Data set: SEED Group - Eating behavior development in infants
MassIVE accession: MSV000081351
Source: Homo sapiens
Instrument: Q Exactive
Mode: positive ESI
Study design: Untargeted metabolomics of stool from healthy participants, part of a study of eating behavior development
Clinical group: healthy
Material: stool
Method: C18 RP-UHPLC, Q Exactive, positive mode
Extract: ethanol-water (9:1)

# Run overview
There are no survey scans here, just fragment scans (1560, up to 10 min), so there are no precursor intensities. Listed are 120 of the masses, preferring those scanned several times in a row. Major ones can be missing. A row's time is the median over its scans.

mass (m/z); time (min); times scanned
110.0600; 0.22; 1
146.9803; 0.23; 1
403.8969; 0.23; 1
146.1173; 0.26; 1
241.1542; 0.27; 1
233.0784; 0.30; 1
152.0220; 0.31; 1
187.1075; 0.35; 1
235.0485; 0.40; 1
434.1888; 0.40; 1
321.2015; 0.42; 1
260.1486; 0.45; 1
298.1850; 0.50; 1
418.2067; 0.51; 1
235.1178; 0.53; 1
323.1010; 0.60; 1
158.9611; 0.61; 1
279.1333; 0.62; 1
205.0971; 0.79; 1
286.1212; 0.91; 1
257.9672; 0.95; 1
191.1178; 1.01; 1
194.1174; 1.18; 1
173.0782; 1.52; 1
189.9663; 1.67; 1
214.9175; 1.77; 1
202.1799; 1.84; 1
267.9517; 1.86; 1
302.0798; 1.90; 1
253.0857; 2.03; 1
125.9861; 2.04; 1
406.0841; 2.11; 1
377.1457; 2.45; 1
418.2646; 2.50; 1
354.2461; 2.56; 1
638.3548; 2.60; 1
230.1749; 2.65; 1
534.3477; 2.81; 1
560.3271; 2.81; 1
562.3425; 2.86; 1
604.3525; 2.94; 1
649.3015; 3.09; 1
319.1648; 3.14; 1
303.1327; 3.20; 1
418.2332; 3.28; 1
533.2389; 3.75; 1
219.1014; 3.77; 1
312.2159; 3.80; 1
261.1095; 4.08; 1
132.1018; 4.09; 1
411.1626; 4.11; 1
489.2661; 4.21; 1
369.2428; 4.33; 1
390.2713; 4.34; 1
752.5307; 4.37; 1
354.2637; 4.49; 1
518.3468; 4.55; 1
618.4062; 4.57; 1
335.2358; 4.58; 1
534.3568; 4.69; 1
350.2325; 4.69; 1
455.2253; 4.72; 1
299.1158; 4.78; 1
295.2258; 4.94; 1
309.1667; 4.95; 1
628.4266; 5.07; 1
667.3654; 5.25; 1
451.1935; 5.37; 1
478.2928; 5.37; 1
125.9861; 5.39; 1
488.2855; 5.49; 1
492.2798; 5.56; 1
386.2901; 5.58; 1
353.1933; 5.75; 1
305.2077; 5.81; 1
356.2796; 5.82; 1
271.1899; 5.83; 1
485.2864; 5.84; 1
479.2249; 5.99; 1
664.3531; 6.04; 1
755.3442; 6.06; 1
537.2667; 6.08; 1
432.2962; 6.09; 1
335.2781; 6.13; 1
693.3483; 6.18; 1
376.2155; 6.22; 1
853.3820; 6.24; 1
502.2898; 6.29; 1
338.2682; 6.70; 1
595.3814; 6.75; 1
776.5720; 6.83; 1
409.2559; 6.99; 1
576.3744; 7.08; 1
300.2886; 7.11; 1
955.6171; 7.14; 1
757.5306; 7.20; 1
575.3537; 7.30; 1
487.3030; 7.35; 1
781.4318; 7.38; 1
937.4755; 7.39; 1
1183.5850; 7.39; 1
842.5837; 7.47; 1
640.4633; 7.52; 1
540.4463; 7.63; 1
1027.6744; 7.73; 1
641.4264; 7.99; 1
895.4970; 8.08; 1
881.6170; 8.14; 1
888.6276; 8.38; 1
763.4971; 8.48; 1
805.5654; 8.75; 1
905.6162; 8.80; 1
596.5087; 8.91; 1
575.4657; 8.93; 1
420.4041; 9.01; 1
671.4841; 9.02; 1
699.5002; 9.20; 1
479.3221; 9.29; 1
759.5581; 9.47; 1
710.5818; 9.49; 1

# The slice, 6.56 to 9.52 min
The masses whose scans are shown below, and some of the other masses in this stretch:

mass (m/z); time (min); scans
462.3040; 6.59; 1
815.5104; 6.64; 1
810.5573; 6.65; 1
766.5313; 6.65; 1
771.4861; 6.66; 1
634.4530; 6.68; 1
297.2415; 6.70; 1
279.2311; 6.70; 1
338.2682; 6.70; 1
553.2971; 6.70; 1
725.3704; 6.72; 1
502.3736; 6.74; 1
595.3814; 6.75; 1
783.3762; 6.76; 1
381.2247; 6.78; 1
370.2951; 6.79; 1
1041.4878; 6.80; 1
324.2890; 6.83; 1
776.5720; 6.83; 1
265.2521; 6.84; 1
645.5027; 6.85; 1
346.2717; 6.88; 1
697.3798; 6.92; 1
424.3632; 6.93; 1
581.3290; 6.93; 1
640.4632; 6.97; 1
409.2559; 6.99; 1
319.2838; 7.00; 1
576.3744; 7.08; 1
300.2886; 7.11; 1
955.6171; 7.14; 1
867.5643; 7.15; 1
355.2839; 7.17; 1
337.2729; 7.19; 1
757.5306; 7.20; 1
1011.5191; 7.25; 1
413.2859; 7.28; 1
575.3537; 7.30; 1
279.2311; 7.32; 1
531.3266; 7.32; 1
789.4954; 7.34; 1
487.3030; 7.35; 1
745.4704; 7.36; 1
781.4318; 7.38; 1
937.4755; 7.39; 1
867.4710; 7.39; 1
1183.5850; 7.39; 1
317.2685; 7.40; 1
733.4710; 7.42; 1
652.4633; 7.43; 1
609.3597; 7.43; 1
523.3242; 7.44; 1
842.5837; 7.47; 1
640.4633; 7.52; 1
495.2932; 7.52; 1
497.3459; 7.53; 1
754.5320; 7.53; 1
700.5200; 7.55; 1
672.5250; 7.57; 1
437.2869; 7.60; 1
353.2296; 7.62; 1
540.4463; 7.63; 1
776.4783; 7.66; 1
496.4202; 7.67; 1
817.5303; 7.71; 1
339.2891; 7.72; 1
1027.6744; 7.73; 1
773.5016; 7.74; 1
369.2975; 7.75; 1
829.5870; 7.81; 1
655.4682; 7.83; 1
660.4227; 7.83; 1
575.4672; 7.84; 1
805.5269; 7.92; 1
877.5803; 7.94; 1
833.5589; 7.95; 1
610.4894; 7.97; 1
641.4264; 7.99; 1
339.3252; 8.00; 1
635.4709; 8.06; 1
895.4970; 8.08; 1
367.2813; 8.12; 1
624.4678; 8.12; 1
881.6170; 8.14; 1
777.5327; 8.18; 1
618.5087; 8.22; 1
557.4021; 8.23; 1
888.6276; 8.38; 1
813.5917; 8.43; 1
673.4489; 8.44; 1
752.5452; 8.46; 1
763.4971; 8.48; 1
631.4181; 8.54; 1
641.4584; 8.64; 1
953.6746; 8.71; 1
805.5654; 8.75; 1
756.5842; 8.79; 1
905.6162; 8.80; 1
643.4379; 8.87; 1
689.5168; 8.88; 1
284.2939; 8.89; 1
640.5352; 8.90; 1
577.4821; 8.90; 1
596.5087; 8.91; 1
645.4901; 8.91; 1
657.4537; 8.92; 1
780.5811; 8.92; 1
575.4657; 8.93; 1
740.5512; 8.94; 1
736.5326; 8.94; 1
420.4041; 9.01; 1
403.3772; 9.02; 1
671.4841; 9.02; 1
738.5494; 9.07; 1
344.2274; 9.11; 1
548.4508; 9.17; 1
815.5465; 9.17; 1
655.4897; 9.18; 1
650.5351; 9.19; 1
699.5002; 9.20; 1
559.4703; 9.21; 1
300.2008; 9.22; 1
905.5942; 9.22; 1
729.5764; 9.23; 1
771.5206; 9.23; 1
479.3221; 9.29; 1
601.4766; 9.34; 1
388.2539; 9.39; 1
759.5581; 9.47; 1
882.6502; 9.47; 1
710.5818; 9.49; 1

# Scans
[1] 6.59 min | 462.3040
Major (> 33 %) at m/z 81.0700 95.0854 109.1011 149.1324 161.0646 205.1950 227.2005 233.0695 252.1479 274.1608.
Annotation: C23H44NO8+; most likely C23H40O8 as [M+NH4]+. No structure assigned. Likely class: Carboxylic acids and derivatives.
Peak assignments: 81.0700: C6H9+; 95.0854: C7H11+; 109.1011: C8H13+; 149.1324: C11H17+; 205.1950: C15H25+; 227.2005: C14H27O2+

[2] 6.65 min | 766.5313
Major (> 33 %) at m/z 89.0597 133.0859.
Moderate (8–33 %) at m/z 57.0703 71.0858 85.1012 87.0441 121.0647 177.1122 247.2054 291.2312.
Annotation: [M+NH4]+ of C39H72O13; a weak lead is CCCCCCCCCc1ccc(OCCOCCOCCOCCOCCOCCOCCOCCOCCOCCOCCOCCO)cc1 or something close to it.
Peak assignments: 57.0703: C4H9+; 71.0858: C5H11+; 85.1012: C6H13+; 87.0441: C4H7O2+; 89.0597: C4H9O2+; 121.0647: C8H9O+; 177.1122: C8H17O4+; 247.2054: C17H27O+; 291.2312: C19H31O2+
Chance of each structure for C39H72O13 [M+NH4]+: CCCCCCCCCc1ccc(OCCOCCOCCOCCOCCOCCOCCOCCOCCOCCOCCOCCO)cc1, p=0.33; CCCCCCC(C)(C)c1ccc(OCCOCCOCCOCCOCCOCCOCCOCCOCCOCCOCCOCCO)cc1, p=0.04; other, p=0.63

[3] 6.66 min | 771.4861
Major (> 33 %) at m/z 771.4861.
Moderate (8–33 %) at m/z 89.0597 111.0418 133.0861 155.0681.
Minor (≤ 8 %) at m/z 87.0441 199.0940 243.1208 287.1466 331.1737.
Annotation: Elutes with scan 2, and the two masses fit one molecule, C39H72O13, as [M+NH4]+ there and [M+Na]+ here. So this ion is probably C39H72NaO13+.
Peak assignments: 87.0441: C4H7O2+; 89.0597: C4H9O2+; 111.0418: C4H8NaO2+; 155.0681: C6H12NaO3+; 199.0940: C8H16NaO4+; 243.1208: C10H20NaO5+; 287.1466: C12H24NaO6+; 771.4861: C39H72NaO13+ (precursor)
Chance of each structure for C39H72O13 [M+Na]+: CCCCCCC(C)(C)c1ccc(OCCOCCOCCOCCOCCOCCOCCOCCOCCOCCOCCOCCO)cc1, p=0.14; CCCCCCCCCc1ccc(OCCOCCOCCOCCOCCOCCOCCOCCOCCOCCOCCOCCO)cc1, p=0.11; other, p=0.75

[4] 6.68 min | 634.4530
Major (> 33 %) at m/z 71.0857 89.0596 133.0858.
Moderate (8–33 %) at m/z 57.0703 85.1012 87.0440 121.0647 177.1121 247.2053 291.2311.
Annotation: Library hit: Nonoxynol-9; C33H60O10; [M+NH4]+; CCCCCCCCCc1ccc(OCCOCCOCCOCCOCCOCCOCCOCCOCCO)cc1. (Phenol ethers).
Peak assignments: 57.0703: C4H9+ (piece *CCCC); 71.0857: C5H11+ (piece *CCCCC); 85.1012: C6H13+ (piece *CCCCCC); 87.0440: C4H7O2+; 89.0596: C4H9O2+ (piece *CCOCCO); 121.0647: C8H9O+; 177.1121: C8H17O4+ (piece *CCOCCOCCOCCO); 247.2053: C17H27O+ (piece *CCOc1ccc(CCCCCCCCC)cc1); 291.2311: C19H31O2+ (piece *CCOCCOc1ccc(CCCCCCCCC)cc1)

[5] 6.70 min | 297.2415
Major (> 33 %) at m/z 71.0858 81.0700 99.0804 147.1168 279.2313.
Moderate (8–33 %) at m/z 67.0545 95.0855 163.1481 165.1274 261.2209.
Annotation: A weak lead: FA 18:2;O, C18H32O3, [M+H]+.
Peak assignments: 67.0545: C5H7+; 71.0858: C5H11+; 81.0700: C6H9+; 95.0855: C7H11+; 99.0804: C6H11O+; 147.1168: C11H15+; 163.1481: C12H19+; 165.1274: C11H17O+; 261.2209: C18H29O+ (2 H2O lost); 279.2313: C18H31O2+ (H2O lost)

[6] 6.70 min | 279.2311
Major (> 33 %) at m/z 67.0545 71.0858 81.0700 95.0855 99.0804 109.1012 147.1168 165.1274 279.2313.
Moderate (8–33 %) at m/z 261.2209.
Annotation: Comes out with scan 5, and the two masses fit one molecule, C18H32O3, as [M+H]+ there and [M+H-H2O]+ here. That would make the ion C18H31O2+.
Peak assignments: 67.0545: C5H7+; 71.0858: C5H11+; 81.0700: C6H9+; 95.0855: C7H11+; 99.0804: C6H11O+; 109.1012: C8H13+; 147.1168: C11H15+; 165.1274: C11H17O+; 261.2209: C18H29O+ (H2O lost); 279.2313: C18H31O2+ (precursor)

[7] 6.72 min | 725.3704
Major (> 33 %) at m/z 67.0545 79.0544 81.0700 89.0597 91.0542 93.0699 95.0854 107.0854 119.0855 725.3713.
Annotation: Best formula C37H56O14 as [M+H]+; not identified further.
Peak assignments: 67.0545: C5H7+; 79.0544: C6H7+; 81.0700: C6H9+; 89.0597: C4H9O2+; 91.0542: C7H7+; 93.0699: C7H9+; 95.0854: C7H11+; 107.0854: C8H11+; 119.0855: C9H11+; 725.3713: C37H57O14+ (precursor)

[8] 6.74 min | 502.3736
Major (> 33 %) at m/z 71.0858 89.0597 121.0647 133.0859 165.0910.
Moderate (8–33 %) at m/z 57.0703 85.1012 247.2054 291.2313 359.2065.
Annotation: Composition C27H52NO7+; not identified further.
Peak assignments: 57.0703: C4H9+; 71.0858: C5H11+; 85.1012: C6H13+; 121.0647: C8H9O+; 165.0910: C10H13O2+; 247.2054: C17H27O+; 359.2065: C18H31O7+

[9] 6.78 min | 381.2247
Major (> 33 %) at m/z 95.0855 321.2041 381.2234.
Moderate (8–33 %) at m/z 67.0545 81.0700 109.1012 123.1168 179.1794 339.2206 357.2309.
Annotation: C19H34NaO6+; most likely C19H34O6 as [M+Na]+. No structure assigned.
Peak assignments: 67.0545: C5H7+; 81.0700: C6H9+; 95.0855: C7H11+; 109.1012: C8H13+; 123.1168: C9H15+; 179.1794: C13H23+; 321.2041: C17H30NaO4+ (C2H4O2 lost); 381.2234: C19H34NaO6+ (precursor)
Chance of each structure for C19H34O6 [M+Na]+: CCCCCCCCCCC(OC(C)=O)C(COC(C)=O)OC(C)=O (in silico), p=0.10; (8,10-diacetyloxy-5,7,9-trimethyldecyl) acetate, CC(=O)OCCCCC(C)CC(C)C(OC(C)=O)C(C)COC(C)=O, p=0.07; 2,2-bis(acetyloxymethyl)undecyl acetate, CCCCCCCCCC(COC(C)=O)(COC(C)=O)COC(C)=O, p=0.03; other, p=0.80

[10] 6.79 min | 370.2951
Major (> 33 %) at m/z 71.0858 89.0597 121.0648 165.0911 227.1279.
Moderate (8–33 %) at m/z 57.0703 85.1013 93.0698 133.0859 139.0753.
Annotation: C21H40NO4+; most likely C21H36O4 as [M+NH4]+. No structure assigned. Likely class: Phenol ethers.
Peak assignments: 57.0703: C4H9+; 71.0858: C5H11+; 85.1013: C6H13+; 93.0698: C7H9+; 121.0648: C8H9O+; 139.0753: C8H11O2+; 165.0911: C10H13O2+; 227.1279: C12H19O4+
Chance of each structure for C21H36O4 [M+NH4]+: CCCCCCC(C)(C)c1ccc(OCCOCCOCCO)cc1, p=0.29; other, p=0.71

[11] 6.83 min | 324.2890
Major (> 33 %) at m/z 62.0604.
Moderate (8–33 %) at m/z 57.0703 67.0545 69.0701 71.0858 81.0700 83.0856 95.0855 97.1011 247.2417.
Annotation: NAE 18:2, C20H37NO2, [M+H]+; N-acylethanolamine by its class-specific fragments.
Peak assignments: 57.0703: C4H9+; 62.0604: C2H8NO+; 67.0545: C5H7+; 69.0701: C5H9+; 71.0858: C5H11+; 81.0700: C6H9+; 83.0856: C6H11+; 95.0855: C7H11+; 97.1011: C7H13+; 247.2417: C18H31+ (C2H7NO2 lost)

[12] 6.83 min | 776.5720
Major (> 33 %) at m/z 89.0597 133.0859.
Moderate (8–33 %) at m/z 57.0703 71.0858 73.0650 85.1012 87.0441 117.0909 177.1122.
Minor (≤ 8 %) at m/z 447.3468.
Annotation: C38H82NO14+; most likely C38H78O14 as [M+NH4]+. No structure assigned. Likely class: Organooxygen compounds.
Peak assignments: 57.0703: C4H9+; 71.0858: C5H11+; 73.0650: C4H9O+; 85.1012: C6H13+; 87.0441: C4H7O2+; 89.0597: C4H9O2+; 117.0909: C6H13O2+; 177.1122: C8H17O4+
Chance of each structure for C38H78O14 [M+NH4]+: CCCCCCCCCCCCOCCOCCOCCOCCOCCOCCOCCOCCOCCOCCOCCOCCOCCO, p=0.47; other, p=0.53

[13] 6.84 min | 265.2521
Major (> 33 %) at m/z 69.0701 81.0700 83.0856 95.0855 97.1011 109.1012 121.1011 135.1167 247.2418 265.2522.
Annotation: Composition C18H33O+; not identified further. Likely class: Fatty Acyls.
Peak assignments: 69.0701: C5H9+; 81.0700: C6H9+; 83.0856: C6H11+; 95.0855: C7H11+; 97.1011: C7H13+; 109.1012: C8H13+; 121.1011: C9H13+; 135.1167: C10H15+; 247.2418: C18H31+ (H2O lost); 265.2522: C18H33O+ (precursor)

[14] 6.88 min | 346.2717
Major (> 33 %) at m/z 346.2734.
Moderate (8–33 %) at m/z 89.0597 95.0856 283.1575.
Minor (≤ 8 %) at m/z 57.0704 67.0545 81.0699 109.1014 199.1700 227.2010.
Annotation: Comes out with scan 11, and together they fit one molecule, C20H37NO2, as [M+H]+ there and [M+Na]+ here. So this ion is probably C20H37NNaO2+.
Peak assignments: 57.0704: C4H9+; 67.0545: C5H7+; 81.0699: C6H9+; 95.0856: C7H11+; 109.1014: C8H13+; 199.1700: C12H23O2+; 227.2010: C14H27O2+; 346.2734: C20H37NNaO2+ (precursor)

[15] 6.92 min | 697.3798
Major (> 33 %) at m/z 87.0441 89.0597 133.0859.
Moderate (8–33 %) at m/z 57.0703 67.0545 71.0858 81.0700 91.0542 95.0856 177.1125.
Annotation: Tentative formulas, best first: C36H57O13+, score 0.56. Top candidate: [M+H]+ of C36H56O13. Assuming C36H57O13+: fragments: 177.1125 C8H17O4+, 95.0856 C7H11+, 91.0542 C7H7+, 89.0597 C4H9O2+, 87.0441 C4H7O2+, 81.0700 C6H9+, 71.0858 C5H11+, 67.0545 C5H7+, 57.0703 C4H9+. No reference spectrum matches.

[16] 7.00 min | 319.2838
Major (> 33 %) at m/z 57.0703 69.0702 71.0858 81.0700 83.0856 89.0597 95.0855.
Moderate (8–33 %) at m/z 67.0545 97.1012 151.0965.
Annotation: Likely Triethylene Glycol Monododecyl Ether, CCCCCCCCCCCCOCCOCCOCCO or a close isomer (C18H38O4, [M+H]+). Likely class: Organooxygen compounds.
Peak assignments: 57.0703: C4H9+; 67.0545: C5H7+; 69.0702: C5H9+; 71.0858: C5H11+; 81.0700: C6H9+; 83.0856: C6H11+; 95.0855: C7H11+; 97.1012: C7H13+; 151.0965: C6H15O4+

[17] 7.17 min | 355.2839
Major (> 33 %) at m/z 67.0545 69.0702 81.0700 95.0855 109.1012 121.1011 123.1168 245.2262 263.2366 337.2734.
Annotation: C21H39O4+; most likely C21H38O4 as [M+H]+. No structure assigned.
Peak assignments: 67.0545: C5H7+; 69.0702: C5H9+; 81.0700: C6H9+; 95.0855: C7H11+; 109.1012: C8H13+; 121.1011: C9H13+; 123.1168: C9H15+; 245.2262: C18H29+; 263.2366: C18H31O+ (C3H8O3 lost); 337.2734: C21H37O3+ (H2O lost)

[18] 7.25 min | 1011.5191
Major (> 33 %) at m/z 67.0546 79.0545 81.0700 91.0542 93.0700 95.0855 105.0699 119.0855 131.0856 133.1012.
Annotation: By mass alone: 131.0856 C10H11+, 119.0855 C9H11+, 105.0699 C8H9+, 95.0855 C7H11+, 93.0700 C7H9+, 91.0542 C7H7+, 81.0700 C6H9+, 79.0545 C6H7+, 67.0546 C5H7+. Often a marker: 91.0542 (benzyl or tropylium); isomers are possible. No confident formula. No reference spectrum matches.

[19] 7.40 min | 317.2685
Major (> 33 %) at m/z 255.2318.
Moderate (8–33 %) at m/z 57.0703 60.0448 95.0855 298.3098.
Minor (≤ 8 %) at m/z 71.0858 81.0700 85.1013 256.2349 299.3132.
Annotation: Likely 2-(2-hydroxyethoxy)ethyl tetradecanoate, CCCCCCCCCCCCCC(=O)OCCOCCO or a close isomer (C18H36O4, [M+H]+). Likely class: Fatty Acyls.
Peak assignments: 57.0703: C4H9+; 71.0858: C5H11+; 81.0700: C6H9+; 85.1013: C6H13+; 95.0855: C7H11+; 255.2318: C16H31O2+ (C2H6O2 lost)

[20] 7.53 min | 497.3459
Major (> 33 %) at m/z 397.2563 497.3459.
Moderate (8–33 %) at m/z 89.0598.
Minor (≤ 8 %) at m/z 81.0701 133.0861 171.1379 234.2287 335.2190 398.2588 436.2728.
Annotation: Tentative formulas, best first: C28H49O7+, score 0.53. Top candidate: [M+H]+ of C28H48O7. Assuming C28H49O7+: assigned ions: 397.2563 C22H37O6+, 171.1379 C10H19O2+, 81.0701 C6H9+. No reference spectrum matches.

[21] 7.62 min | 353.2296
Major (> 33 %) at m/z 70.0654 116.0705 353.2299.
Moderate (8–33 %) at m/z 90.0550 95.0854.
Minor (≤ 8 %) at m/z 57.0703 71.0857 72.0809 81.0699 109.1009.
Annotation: By mass alone: 116.0705 C5H10NO2+, 95.0854 C7H11+, 90.0550 C3H8NO2+, 70.0654 C4H8N+. Often a marker: 70.0654 (proline immonium); isomers are possible. No confident formula. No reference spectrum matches.

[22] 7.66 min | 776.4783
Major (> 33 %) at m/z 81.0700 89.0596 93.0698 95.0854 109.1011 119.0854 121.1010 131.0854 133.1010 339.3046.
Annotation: By mass alone: 131.0854 C10H11+, 121.1010 C9H13+, 119.0854 C9H11+, 109.1011 C8H13+, 95.0854 C7H11+, 93.0698 C7H9+, 89.0596 C4H9O2+, 81.0700 C6H9+. Often a marker: 89.0596 (polyethylene glycol unit); isomers are possible. No confident formula. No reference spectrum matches.

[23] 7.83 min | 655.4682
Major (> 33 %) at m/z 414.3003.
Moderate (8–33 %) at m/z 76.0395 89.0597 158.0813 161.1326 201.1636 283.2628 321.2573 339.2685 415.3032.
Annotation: C39H63N2O6+; most likely C39H59NO6 as [M+NH4]+. No structure assigned. Likely class: Steroids and steroid derivatives.
Peak assignments: 76.0395: C2H6NO2+; 158.0813: C7H12NO3+; 161.1326: C12H17+; 201.1636: C15H21+; 283.2628: C18H35O2+; 321.2573: C24H33+; 339.2685: C24H35O+; 414.3003: C26H40NO3+
Chance of each structure for C39H59NO6 [M+NH4]+: CC(C)Cc1ccc(C(C)C(=O)OC2CCC3(C)C(C2)CC(O)C2C3CCC3(C)C(C(C)CCC(=O)NCC(=O)O)CCC23)cc1 (in silico), p=0.10; CC(C)Cc1ccc(C(C)C(=O)OC2CC3CC(O)CCC3(C)C3CCC4(C)C(C(C)CCC(=O)NCC(=O)O)CCC4C23)cc1 (in silico), p=0.04; other, p=0.86

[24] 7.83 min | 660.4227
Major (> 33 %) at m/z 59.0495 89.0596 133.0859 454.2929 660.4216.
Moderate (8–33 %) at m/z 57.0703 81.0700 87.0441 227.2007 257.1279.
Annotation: Appears at about the same time as scan 23, and together they fit one molecule, C39H59NO6, as [M+NH4]+ there and [M+Na]+ here. The ion is then C39H59NNaO6+.
Peak assignments: 57.0703: C4H9+; 59.0495: C3H7O+; 81.0700: C6H9+; 87.0441: C4H7O2+; 227.2007: C14H27O2+; 660.4216: C39H59NNaO6+ (precursor)

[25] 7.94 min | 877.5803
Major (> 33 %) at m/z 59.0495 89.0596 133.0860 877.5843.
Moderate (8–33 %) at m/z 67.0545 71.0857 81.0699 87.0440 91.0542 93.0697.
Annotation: By mass alone: 93.0697 C7H9+, 91.0542 C7H7+, 89.0596 C4H9O2+, 87.0440 C4H7O2+, 81.0699 C6H9+, 71.0857 C5H11+, 67.0545 C5H7+, 59.0495 C3H7O+. Often a marker: 91.0542 (benzyl or tropylium), 89.0596 (polyethylene glycol unit); isomers are possible. No confident formula. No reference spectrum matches.

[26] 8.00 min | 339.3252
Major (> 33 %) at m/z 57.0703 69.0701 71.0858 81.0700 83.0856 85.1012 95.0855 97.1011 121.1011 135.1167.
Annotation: C22H43O2+; most likely C22H44O3 as [M+H-H2O]+. No structure assigned.
Peak assignments: 57.0703: C4H9+; 69.0701: C5H9+; 71.0858: C5H11+; 81.0700: C6H9+; 83.0856: C6H11+; 85.1012: C6H13+; 95.0855: C7H11+; 97.1011: C7H13+; 121.1011: C9H13+; 135.1167: C10H15+

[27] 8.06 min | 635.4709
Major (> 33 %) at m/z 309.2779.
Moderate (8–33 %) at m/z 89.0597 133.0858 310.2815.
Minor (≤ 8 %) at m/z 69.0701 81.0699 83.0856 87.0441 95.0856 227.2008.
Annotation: [M+H]+ of C34H66O10; a weak lead is CCCCCCCCC=CCCCCCCCC(=O)OCCOCCOCCOCCOCCOCCOCCOCCO or something close to it.
Peak assignments: 69.0701: C5H9+; 81.0699: C6H9+; 95.0856: C7H11+; 309.2779: C20H37O2+

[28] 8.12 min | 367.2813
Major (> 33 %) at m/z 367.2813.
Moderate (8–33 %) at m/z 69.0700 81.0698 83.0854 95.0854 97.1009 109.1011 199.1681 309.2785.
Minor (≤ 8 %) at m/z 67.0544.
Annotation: C20H40NaO4+; most likely C20H40O4 as [M+Na]+. No structure assigned. Another ion of the same compound would help confirm this.
Peak assignments: 67.0544: C5H7+; 69.0700: C5H9+; 81.0698: C6H9+; 83.0854: C6H11+; 95.0854: C7H11+; 97.1009: C7H13+; 109.1011: C8H13+; 199.1681: C12H23O2+; 309.2785: C20H37O2+; 367.2813: C20H40NaO4+ (precursor)

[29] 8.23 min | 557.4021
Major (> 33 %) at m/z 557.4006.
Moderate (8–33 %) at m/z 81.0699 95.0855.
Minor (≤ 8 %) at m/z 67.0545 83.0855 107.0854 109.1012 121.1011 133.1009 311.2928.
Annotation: By mass alone: 121.1011 C9H13+, 109.1012 C8H13+, 107.0854 C8H11+, 95.0855 C7H11+, 83.0855 C6H11+, 81.0699 C6H9+, 67.0545 C5H7+. Tentative formulas, best first: C31H57O8+, score 0.32. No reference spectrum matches.

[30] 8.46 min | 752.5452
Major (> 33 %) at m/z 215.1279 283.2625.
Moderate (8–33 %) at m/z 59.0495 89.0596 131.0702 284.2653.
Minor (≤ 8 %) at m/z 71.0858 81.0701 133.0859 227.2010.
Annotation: By mass alone: 131.0702 C6H11O3+, 89.0596 C4H9O2+, 71.0858 C5H11+, 59.0495 C3H7O+. Often a marker: 89.0596 (polyethylene glycol unit); isomers are possible. Tentative formulas, best first: C46H74NO7+, score 0.48; C39H79NO10P+, score 0.17. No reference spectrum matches.

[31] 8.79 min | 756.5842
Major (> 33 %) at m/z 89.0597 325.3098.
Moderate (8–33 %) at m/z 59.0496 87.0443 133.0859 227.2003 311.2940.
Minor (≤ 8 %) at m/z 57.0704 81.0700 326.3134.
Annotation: By mass alone: 89.0597 C4H9O2+, 87.0443 C4H7O2+, 81.0700 C6H9+, 59.0496 C3H7O+. Often a marker: 89.0597 (polyethylene glycol unit); isomers are possible. No confident formula. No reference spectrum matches.

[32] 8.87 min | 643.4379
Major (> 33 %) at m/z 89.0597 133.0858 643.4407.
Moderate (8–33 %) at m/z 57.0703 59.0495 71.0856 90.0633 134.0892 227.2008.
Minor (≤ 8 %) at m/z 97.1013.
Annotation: [M+Na]+ of C33H64O10; a weak lead is CCCCCCCCCCCCCCCCCC(=O)OCCOCCOCCOCCOCCOCCOCCC(=O)O or something close to it. Another ion of the same compound would help confirm this.
Peak assignments: 57.0703: C4H9+; 59.0495: C3H7O+; 71.0856: C5H11+; 89.0597: C4H9O2+; 97.1013: C7H13+; 227.2008: C14H27O2+; 643.4407: C33H64NaO10+ (precursor)

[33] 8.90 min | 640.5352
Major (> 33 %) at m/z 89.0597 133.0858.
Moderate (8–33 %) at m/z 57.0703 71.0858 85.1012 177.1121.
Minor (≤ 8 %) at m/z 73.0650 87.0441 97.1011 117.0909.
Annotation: [M+NH4]+ of C34H70O9; a weak lead is CCCCCCCCCCCCCCCCCCOCCOCCOCCOCCOCCOCCOCCOCCO or something close to it. Likely class: Organooxygen compounds.
Peak assignments: 57.0703: C4H9+; 71.0858: C5H11+; 73.0650: C4H9O+; 85.1012: C6H13+; 87.0441: C4H7O2+; 97.1011: C7H13+; 117.0909: C6H13O2+

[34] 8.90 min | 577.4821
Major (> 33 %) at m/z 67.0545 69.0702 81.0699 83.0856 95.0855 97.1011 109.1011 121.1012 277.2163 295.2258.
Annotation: Best ion formula, uncertain: C36H65O5+.
Peak assignments: 67.0545: C5H7+; 69.0702: C5H9+; 81.0699: C6H9+; 83.0856: C6H11+; 95.0855: C7H11+; 97.1011: C7H13+; 109.1011: C8H13+; 121.1012: C9H13+; 277.2163: C18H29O2+; 295.2258: C18H31O3+

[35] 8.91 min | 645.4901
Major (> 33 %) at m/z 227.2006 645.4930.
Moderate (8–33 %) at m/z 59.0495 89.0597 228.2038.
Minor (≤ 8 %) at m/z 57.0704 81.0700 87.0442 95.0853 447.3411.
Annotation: Elutes with scan 33, and the two masses fit one molecule, C34H70O9, as [M+NH4]+ there and [M+Na]+ here. That would make the ion C34H70NaO9+.
Peak assignments: 57.0704: C4H9+; 59.0495: C3H7O+; 81.0700: C6H9+; 87.0442: C4H7O2+; 95.0853: C7H11+; 227.2006: C14H27O2+; 645.4930: C34H70NaO9+ (precursor)

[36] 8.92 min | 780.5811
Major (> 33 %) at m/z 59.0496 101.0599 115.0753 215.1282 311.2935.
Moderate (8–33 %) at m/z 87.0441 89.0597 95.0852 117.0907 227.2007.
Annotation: [M+NH4]+ of C41H78O12; a weak lead is C#CCOCCOCCOCCOCCOCCOCCOCCOCCOCCOCCOC(=O)CCCCCCCCCCCCCCCCC or something close to it.
Peak assignments: 59.0496: C3H7O+; 87.0441: C4H7O2+; 95.0852: C7H11+; 101.0599: C5H9O2+; 115.0753: C6H11O2+; 117.0907: C6H13O2+; 215.1282: C11H19O4+; 227.2007: C14H27O2+; 311.2935: C20H39O2+
Chance of each structure for C41H78O12 [M+NH4]+: C#CCOCCOCCOCCOCCOCCOCCOCCOCCOCCOCCOC(=O)CCCCCCCCCCCCCCCCC, p=0.31; other, p=0.69

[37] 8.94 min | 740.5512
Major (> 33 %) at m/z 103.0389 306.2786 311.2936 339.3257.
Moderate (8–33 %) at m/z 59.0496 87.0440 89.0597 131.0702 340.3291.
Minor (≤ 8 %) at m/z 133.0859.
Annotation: Best ion formula, uncertain: C38H78NO12+.
Peak assignments: 59.0496: C3H7O+; 87.0440: C4H7O2+; 89.0597: C4H9O2+; 103.0389: C4H7O3+; 131.0702: C6H11O3+; 306.2786: C20H36NO+; 311.2936: C20H39O2+; 339.3257: C22H43O2+

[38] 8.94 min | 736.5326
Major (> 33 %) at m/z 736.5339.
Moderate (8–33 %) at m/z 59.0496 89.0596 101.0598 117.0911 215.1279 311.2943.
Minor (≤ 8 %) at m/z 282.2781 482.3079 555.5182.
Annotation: By mass alone: 117.0911 C6H13O2+, 101.0598 C5H9O2+, 89.0596 C4H9O2+, 59.0496 C3H7O+. Often a marker: 89.0596 (polyethylene glycol unit); isomers are possible. Tentative formulas, best first: C40H75NNaO9+, score 0.09. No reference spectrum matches.

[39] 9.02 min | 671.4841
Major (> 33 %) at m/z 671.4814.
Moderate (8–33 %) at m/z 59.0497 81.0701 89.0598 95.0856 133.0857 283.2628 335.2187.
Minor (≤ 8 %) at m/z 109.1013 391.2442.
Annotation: Best ion formula, uncertain: C39H68NaO7+. This spectrum alone may not be enough to confirm it.
Peak assignments: 59.0497: C3H7O+; 81.0701: C6H9+; 95.0856: C7H11+; 109.1013: C8H13+; 283.2628: C18H35O2+; 335.2187: C18H32NaO4+; 391.2442: C21H36NaO5+; 671.4814: C39H68NaO7+ (precursor)

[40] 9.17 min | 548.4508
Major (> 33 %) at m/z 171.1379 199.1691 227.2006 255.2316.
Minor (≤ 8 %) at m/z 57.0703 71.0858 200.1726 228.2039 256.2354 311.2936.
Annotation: [M+NH4]+ of C30H58O7; a weak lead is CCCCCCCCCCCC(=O)OCCOCCOCCOCCOC(=O)CCCCCCCCC or something close to it. Likely class: Fatty Acyls.
Peak assignments: 57.0703: C4H9+; 171.1379: C10H19O2+; 199.1691: C12H23O2+; 227.2006: C14H27O2+; 255.2316: C16H31O2+

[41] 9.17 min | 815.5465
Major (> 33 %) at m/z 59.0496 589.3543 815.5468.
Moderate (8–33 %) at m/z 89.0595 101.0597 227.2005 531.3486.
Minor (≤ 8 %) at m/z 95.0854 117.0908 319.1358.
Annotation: By mass alone: 101.0597 C5H9O2+, 95.0854 C7H11+, 89.0595 C4H9O2+, 59.0496 C3H7O+. Often a marker: 89.0595 (polyethylene glycol unit); isomers are possible. No confident formula. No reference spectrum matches.

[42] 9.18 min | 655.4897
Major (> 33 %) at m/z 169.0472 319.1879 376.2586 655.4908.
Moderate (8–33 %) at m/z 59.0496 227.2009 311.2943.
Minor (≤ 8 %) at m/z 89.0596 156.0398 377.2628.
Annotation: By mass alone: 89.0596 C4H9O2+, 59.0496 C3H7O+. No confident formula. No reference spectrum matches.

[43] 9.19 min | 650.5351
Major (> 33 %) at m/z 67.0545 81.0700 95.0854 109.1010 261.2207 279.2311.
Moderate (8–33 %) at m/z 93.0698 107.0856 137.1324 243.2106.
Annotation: Level 4: C39H68O6 | [M+NH4]+.
Peak assignments: 67.0545: C5H7+; 81.0700: C6H9+; 93.0698: C7H9+; 95.0854: C7H11+; 107.0856: C8H11+; 109.1010: C8H13+; 137.1324: C10H17+; 243.2106: C18H27+; 261.2207: C18H29O+; 279.2311: C18H31O2+

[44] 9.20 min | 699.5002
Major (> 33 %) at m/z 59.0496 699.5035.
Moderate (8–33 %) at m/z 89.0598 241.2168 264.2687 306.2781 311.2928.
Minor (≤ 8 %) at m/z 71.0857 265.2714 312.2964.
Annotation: By mass alone: 89.0598 C4H9O2+, 71.0857 C5H11+, 59.0496 C3H7O+. Often a marker: 89.0598 (polyethylene glycol unit); isomers are possible. No confident formula. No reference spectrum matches.

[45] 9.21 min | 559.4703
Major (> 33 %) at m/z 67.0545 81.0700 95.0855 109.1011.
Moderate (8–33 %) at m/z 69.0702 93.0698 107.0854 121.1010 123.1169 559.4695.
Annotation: Best ion formula, uncertain: C36H63O4+.
Peak assignments: 67.0545: C5H7+; 69.0702: C5H9+; 81.0700: C6H9+; 93.0698: C7H9+; 95.0855: C7H11+; 107.0854: C8H11+; 109.1011: C8H13+; 121.1010: C9H13+; 123.1169: C9H15+; 559.4695: C36H63O4+ (precursor)

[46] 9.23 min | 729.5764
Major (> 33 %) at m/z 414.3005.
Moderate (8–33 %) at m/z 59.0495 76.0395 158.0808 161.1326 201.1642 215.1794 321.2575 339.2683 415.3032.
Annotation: C44H77N2O6+; most likely C44H73NO6 as [M+NH4]+. No structure assigned.
Peak assignments: 59.0495: C3H7O+; 76.0395: C2H6NO2+; 158.0808: C7H12NO3+; 161.1326: C12H17+; 201.1642: C15H21+; 215.1794: C16H23+; 321.2575: C24H33+; 339.2683: C24H35O+; 414.3005: C26H40NO3+
Chance of each structure for C44H73NO6 [M+NH4]+: CCCCCC=CCC=CCCCCCCCC(=O)OC1CCC2(C)C(CCC3C2CC(O)C2(C)C(C(C)CCC(=O)NCC(=O)O)CCC32)C1, p=0.21; CCCCCC=CCC=CCCCCCCCC(=O)OC1CCC2(C)C(C1)CC(O)C1C2CCC2(C)C(C(C)CCC(=O)NCC(=O)O)CCC12 (in silico), p=0.06; other, p=0.73

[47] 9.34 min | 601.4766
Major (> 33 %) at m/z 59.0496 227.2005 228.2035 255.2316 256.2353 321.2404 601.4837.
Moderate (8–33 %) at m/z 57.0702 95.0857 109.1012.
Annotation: By mass alone: 109.1012 C8H13+, 95.0857 C7H11+, 59.0496 C3H7O+, 57.0702 C4H9+. No confident formula. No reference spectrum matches.

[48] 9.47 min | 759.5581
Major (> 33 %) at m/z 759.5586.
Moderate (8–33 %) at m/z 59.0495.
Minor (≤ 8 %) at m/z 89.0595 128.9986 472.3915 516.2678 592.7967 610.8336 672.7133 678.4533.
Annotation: C40H80NaO11+; most likely C40H80O11 as [M+Na]+. No structure assigned. Another ion of the same compound would help confirm this.
Peak assignments: 59.0495: C3H7O+; 759.5586: C40H80NaO11+ (precursor)

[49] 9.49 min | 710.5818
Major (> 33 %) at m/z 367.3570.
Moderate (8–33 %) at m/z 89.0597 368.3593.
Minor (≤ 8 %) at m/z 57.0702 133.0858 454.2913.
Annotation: [M+NH4]+ of C38H76O10; a weak lead is CCCCCCCCCCCCCCCCCCCCCC(=O)OCCOCCOCCOCCOCCOCCOCCOCCO or something close to it. Likely class: Fatty Acyls.
Peak assignments: 367.3570: C24H47O2+

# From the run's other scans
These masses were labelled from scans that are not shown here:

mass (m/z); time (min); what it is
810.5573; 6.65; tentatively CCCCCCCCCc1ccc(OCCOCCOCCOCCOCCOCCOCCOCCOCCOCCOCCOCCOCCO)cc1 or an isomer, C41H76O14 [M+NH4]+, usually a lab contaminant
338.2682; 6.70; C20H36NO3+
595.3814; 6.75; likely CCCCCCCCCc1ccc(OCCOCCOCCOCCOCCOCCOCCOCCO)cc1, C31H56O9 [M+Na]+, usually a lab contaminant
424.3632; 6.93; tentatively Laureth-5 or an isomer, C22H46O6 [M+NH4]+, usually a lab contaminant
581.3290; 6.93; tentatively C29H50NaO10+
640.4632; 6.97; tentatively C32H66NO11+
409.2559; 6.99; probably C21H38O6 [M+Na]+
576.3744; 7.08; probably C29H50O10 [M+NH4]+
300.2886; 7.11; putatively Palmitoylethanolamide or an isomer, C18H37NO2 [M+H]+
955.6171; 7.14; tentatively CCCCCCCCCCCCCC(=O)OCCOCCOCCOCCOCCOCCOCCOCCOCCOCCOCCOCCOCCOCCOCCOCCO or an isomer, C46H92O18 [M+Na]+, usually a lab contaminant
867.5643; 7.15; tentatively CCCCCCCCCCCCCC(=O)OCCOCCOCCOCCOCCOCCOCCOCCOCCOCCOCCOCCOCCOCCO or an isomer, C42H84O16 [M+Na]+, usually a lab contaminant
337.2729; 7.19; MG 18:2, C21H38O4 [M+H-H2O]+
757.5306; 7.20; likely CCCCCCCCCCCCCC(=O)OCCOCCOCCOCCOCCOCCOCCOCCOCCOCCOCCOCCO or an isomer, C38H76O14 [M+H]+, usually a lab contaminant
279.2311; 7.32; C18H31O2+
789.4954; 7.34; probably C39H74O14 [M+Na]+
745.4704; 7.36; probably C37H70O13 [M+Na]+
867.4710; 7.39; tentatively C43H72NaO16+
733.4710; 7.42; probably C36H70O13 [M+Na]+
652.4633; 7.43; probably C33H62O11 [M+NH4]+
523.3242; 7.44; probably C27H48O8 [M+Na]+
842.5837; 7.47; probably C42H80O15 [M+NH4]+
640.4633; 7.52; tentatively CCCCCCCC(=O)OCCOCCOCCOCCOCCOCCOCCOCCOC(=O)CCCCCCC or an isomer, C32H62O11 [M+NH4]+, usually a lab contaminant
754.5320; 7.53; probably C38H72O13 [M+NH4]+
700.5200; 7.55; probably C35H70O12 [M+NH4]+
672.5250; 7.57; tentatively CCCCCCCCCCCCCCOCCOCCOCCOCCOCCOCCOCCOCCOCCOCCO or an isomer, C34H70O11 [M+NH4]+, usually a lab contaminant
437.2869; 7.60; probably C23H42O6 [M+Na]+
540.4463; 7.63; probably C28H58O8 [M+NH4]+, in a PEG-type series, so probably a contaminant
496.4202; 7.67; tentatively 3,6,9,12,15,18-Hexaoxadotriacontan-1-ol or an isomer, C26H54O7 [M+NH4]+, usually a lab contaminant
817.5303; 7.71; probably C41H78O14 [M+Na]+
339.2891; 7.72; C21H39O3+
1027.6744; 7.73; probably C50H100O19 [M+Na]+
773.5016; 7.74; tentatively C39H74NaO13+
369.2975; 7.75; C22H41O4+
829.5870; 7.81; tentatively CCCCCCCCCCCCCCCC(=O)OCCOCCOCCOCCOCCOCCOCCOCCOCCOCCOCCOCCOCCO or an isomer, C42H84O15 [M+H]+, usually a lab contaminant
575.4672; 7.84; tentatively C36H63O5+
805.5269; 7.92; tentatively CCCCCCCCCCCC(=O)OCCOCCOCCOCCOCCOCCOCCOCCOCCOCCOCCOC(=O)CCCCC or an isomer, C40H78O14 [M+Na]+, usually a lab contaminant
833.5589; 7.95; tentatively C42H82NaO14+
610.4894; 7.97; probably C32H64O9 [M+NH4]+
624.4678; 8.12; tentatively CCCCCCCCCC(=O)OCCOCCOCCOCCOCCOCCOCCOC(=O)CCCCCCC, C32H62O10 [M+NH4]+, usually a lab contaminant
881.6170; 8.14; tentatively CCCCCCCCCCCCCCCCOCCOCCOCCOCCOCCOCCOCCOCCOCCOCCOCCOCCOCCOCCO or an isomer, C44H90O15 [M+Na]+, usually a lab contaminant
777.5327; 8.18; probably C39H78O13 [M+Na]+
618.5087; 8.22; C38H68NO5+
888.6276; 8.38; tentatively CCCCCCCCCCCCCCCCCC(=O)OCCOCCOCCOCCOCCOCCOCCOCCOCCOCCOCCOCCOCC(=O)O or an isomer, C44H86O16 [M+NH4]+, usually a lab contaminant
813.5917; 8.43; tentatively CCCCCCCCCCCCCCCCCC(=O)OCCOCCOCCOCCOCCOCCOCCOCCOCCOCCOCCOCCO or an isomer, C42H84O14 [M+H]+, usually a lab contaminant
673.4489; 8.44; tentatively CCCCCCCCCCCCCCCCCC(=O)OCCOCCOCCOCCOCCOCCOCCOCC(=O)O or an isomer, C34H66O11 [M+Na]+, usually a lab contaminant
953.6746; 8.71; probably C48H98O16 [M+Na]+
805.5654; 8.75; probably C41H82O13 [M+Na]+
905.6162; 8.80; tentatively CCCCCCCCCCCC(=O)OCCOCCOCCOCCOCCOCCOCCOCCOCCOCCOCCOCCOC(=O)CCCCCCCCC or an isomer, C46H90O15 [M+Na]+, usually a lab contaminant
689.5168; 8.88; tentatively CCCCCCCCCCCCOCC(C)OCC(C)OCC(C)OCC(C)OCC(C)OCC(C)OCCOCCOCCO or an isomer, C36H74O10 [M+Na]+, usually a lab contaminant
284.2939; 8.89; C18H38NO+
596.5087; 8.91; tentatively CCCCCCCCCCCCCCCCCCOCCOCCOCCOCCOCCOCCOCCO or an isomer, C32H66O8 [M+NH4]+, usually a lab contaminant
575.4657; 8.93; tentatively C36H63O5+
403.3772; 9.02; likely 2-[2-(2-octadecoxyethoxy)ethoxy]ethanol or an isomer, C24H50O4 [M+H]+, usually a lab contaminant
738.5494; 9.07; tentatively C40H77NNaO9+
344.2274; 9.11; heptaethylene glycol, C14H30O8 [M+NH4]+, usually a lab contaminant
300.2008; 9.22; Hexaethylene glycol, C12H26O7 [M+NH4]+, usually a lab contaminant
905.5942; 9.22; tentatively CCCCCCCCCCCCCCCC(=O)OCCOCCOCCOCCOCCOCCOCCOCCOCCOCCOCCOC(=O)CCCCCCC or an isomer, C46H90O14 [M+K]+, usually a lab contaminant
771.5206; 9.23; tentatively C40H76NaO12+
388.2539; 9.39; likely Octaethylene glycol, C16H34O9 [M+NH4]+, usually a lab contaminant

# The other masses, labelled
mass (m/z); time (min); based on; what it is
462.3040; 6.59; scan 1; probably C23H40O8 [M+NH4]+
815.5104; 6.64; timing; probably [M+Na]+ of the molecule that gives 810.5573 (C41H76O14), usually a lab contaminant
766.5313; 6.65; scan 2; tentatively CCCCCCCCCc1ccc(OCCOCCOCCOCCOCCOCCOCCOCCOCCOCCOCCOCCO)cc1 or an isomer, C39H72O13 [M+NH4]+, usually a lab contaminant
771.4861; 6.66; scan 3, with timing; probably [M+Na]+ of the molecule that gives 766.5313 (C39H72O13), usually a lab contaminant
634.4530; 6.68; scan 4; putatively Nonoxynol-9, C33H60O10 [M+NH4]+, usually a lab contaminant
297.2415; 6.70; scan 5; tentatively FA 18:2;O, C18H32O3 [M+H]+
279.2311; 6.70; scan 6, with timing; probably [M+H-H2O]+ of the molecule that gives 297.2415 (tentatively FA 18:2;O)
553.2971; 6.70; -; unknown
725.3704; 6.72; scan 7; probably C37H56O14 [M+H]+
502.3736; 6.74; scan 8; C27H52NO7+, in a PEG-type series, so probably a contaminant
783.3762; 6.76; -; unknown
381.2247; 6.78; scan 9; probably C19H34O6 [M+Na]+
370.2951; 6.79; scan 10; probably C21H36O4 [M+NH4]+, in a PEG-type series, so probably a contaminant
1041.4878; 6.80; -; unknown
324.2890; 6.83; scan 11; NAE 18:2, C20H37NO2 [M+H]+
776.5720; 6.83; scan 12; probably C38H78O14 [M+NH4]+
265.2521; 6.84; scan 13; C18H33O+
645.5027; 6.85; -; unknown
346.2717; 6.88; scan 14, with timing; probably [M+Na]+ of the molecule that gives 324.2890 (NAE 18:2)
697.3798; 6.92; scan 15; unknown
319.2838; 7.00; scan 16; likely Triethylene Glycol Monododecyl Ether or an isomer, C18H38O4 [M+H]+, usually a lab contaminant
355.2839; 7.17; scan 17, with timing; probably [M+H]+ of the molecule that gives 337.2729 (MG 18:2)
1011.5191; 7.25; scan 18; unknown
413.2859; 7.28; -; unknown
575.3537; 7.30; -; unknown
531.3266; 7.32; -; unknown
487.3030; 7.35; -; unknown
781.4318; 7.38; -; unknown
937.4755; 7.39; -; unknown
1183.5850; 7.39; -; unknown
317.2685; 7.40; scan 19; likely 2-(2-hydroxyethoxy)ethyl tetradecanoate or an isomer, C18H36O4 [M+H]+, usually a lab contaminant
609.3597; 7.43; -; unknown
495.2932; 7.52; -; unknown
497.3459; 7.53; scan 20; unknown
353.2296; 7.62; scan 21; unknown
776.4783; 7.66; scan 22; unknown
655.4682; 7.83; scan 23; probably C39H59NO6 [M+NH4]+
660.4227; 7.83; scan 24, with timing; probably [M+Na]+ of the molecule that gives 655.4682 (C39H59NO6)
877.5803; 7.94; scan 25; unknown
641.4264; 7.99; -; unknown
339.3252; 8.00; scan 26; probably C22H44O3 [M+H-H2O]+
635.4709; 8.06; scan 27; tentatively CCCCCCCCC=CCCCCCCCC(=O)OCCOCCOCCOCCOCCOCCOCCOCCO or an isomer, C34H66O10 [M+H]+, usually a lab contaminant
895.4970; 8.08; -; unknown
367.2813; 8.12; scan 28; probably C20H40O4 [M+Na]+
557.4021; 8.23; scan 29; unknown
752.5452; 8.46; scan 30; unknown
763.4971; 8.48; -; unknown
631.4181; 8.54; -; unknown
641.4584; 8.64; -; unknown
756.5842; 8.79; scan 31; unknown
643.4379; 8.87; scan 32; tentatively CCCCCCCCCCCCCCCCCC(=O)OCCOCCOCCOCCOCCOCCOCCC(=O)O or an isomer, C33H64O10 [M+Na]+, usually a lab contaminant
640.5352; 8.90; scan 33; tentatively CCCCCCCCCCCCCCCCCCOCCOCCOCCOCCOCCOCCOCCOCCO or an isomer, C34H70O9 [M+NH4]+, usually a lab contaminant
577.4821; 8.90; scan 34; tentatively C36H65O5+
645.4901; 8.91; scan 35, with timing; probably [M+Na]+ of the molecule that gives 640.5352 (tentatively CCCCCCCCCCCCCCCCCCOCCOCCOCCOCCOCCOCCOCCOCCO or an isomer), usually a lab contaminant
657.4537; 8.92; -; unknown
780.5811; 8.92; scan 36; tentatively C#CCOCCOCCOCCOCCOCCOCCOCCOCCOCCOCCOC(=O)CCCCCCCCCCCCCCCCC or an isomer, C41H78O12 [M+NH4]+, usually a lab contaminant
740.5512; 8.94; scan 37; tentatively C38H78NO12+
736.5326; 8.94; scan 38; unknown
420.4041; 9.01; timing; probably [M+NH4]+ of the molecule that gives 403.3772 (likely 2-[2-(2-octadecoxyethoxy)ethoxy]ethanol or an isomer), usually a lab contaminant
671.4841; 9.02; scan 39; tentatively C39H68NaO7+
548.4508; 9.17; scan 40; tentatively CCCCCCCCCCCC(=O)OCCOCCOCCOCCOC(=O)CCCCCCCCC or an isomer, C30H58O7 [M+NH4]+, usually a lab contaminant
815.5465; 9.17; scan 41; unknown
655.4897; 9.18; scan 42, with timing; probably [M+Na]+ of the molecule that gives 650.5351 (C39H68O6)
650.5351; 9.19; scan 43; probably C39H68O6 [M+NH4]+
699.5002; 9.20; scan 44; unknown
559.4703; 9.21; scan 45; tentatively C36H63O4+
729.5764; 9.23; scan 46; probably C44H73NO6 [M+NH4]+
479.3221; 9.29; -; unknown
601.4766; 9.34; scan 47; unknown
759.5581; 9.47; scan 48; probably C40H80O11 [M+Na]+
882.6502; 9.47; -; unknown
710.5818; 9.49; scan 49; tentatively CCCCCCCCCCCCCCCCCCCCCC(=O)OCCOCCOCCOCCOCCOCCOCCOCCO or an isomer, C38H76O10 [M+NH4]+, usually a lab contaminant

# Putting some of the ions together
- At 6.65 min, 2 masses probably come from one molecule, tentatively CCCCCCCCCc1ccc(OCCOCCOCCOCCOCCOCCOCCOCCOCCOCCOCCOCCOCCO)cc1 or an isomer (C41H76O14), usually a lab contaminant: 810.5573 [M+NH4]+ and 815.5104 [M+Na]+.
- At 6.65 min, 2 masses probably come from one molecule, tentatively CCCCCCCCCc1ccc(OCCOCCOCCOCCOCCOCCOCCOCCOCCOCCOCCOCCO)cc1 or an isomer (C39H72O13), usually a lab contaminant: 766.5313 [M+NH4]+ and 771.4861 [M+Na]+.
- At 6.70 min, 2 masses probably come from one molecule, tentatively FA 18:2;O (C18H32O3): 297.2415 [M+H]+ and 279.2311 [M+H-H2O]+.
- At 6.83 min, 2 masses probably come from one molecule, NAE 18:2 (C20H37NO2): 324.2890 [M+H]+ and 346.2717 [M+Na]+.
- At 7.19 min, 2 masses probably come from one molecule, MG 18:2 (C21H38O4): 337.2729 [M+H-H2O]+ and 355.2839 [M+H]+.
- At 7.83 min, 2 masses probably come from one molecule, C39H59NO6: 655.4682 [M+NH4]+ and 660.4227 [M+Na]+.
- At 8.90 min, 2 masses probably come from one molecule, tentatively CCCCCCCCCCCCCCCCCCOCCOCCOCCOCCOCCOCCOCCOCCO or an isomer (C34H70O9), usually a lab contaminant: 640.5352 [M+NH4]+ and 645.4901 [M+Na]+.
- At 9.02 min, 2 masses probably come from one molecule, likely 2-[2-(2-octadecoxyethoxy)ethoxy]ethanol or an isomer (C24H50O4), usually a lab contaminant: 403.3772 [M+H]+ and 420.4041 [M+NH4]+.
- At 9.19 min, 2 masses probably come from one molecule, C39H68O6: 650.5351 [M+NH4]+ and 655.4897 [M+Na]+.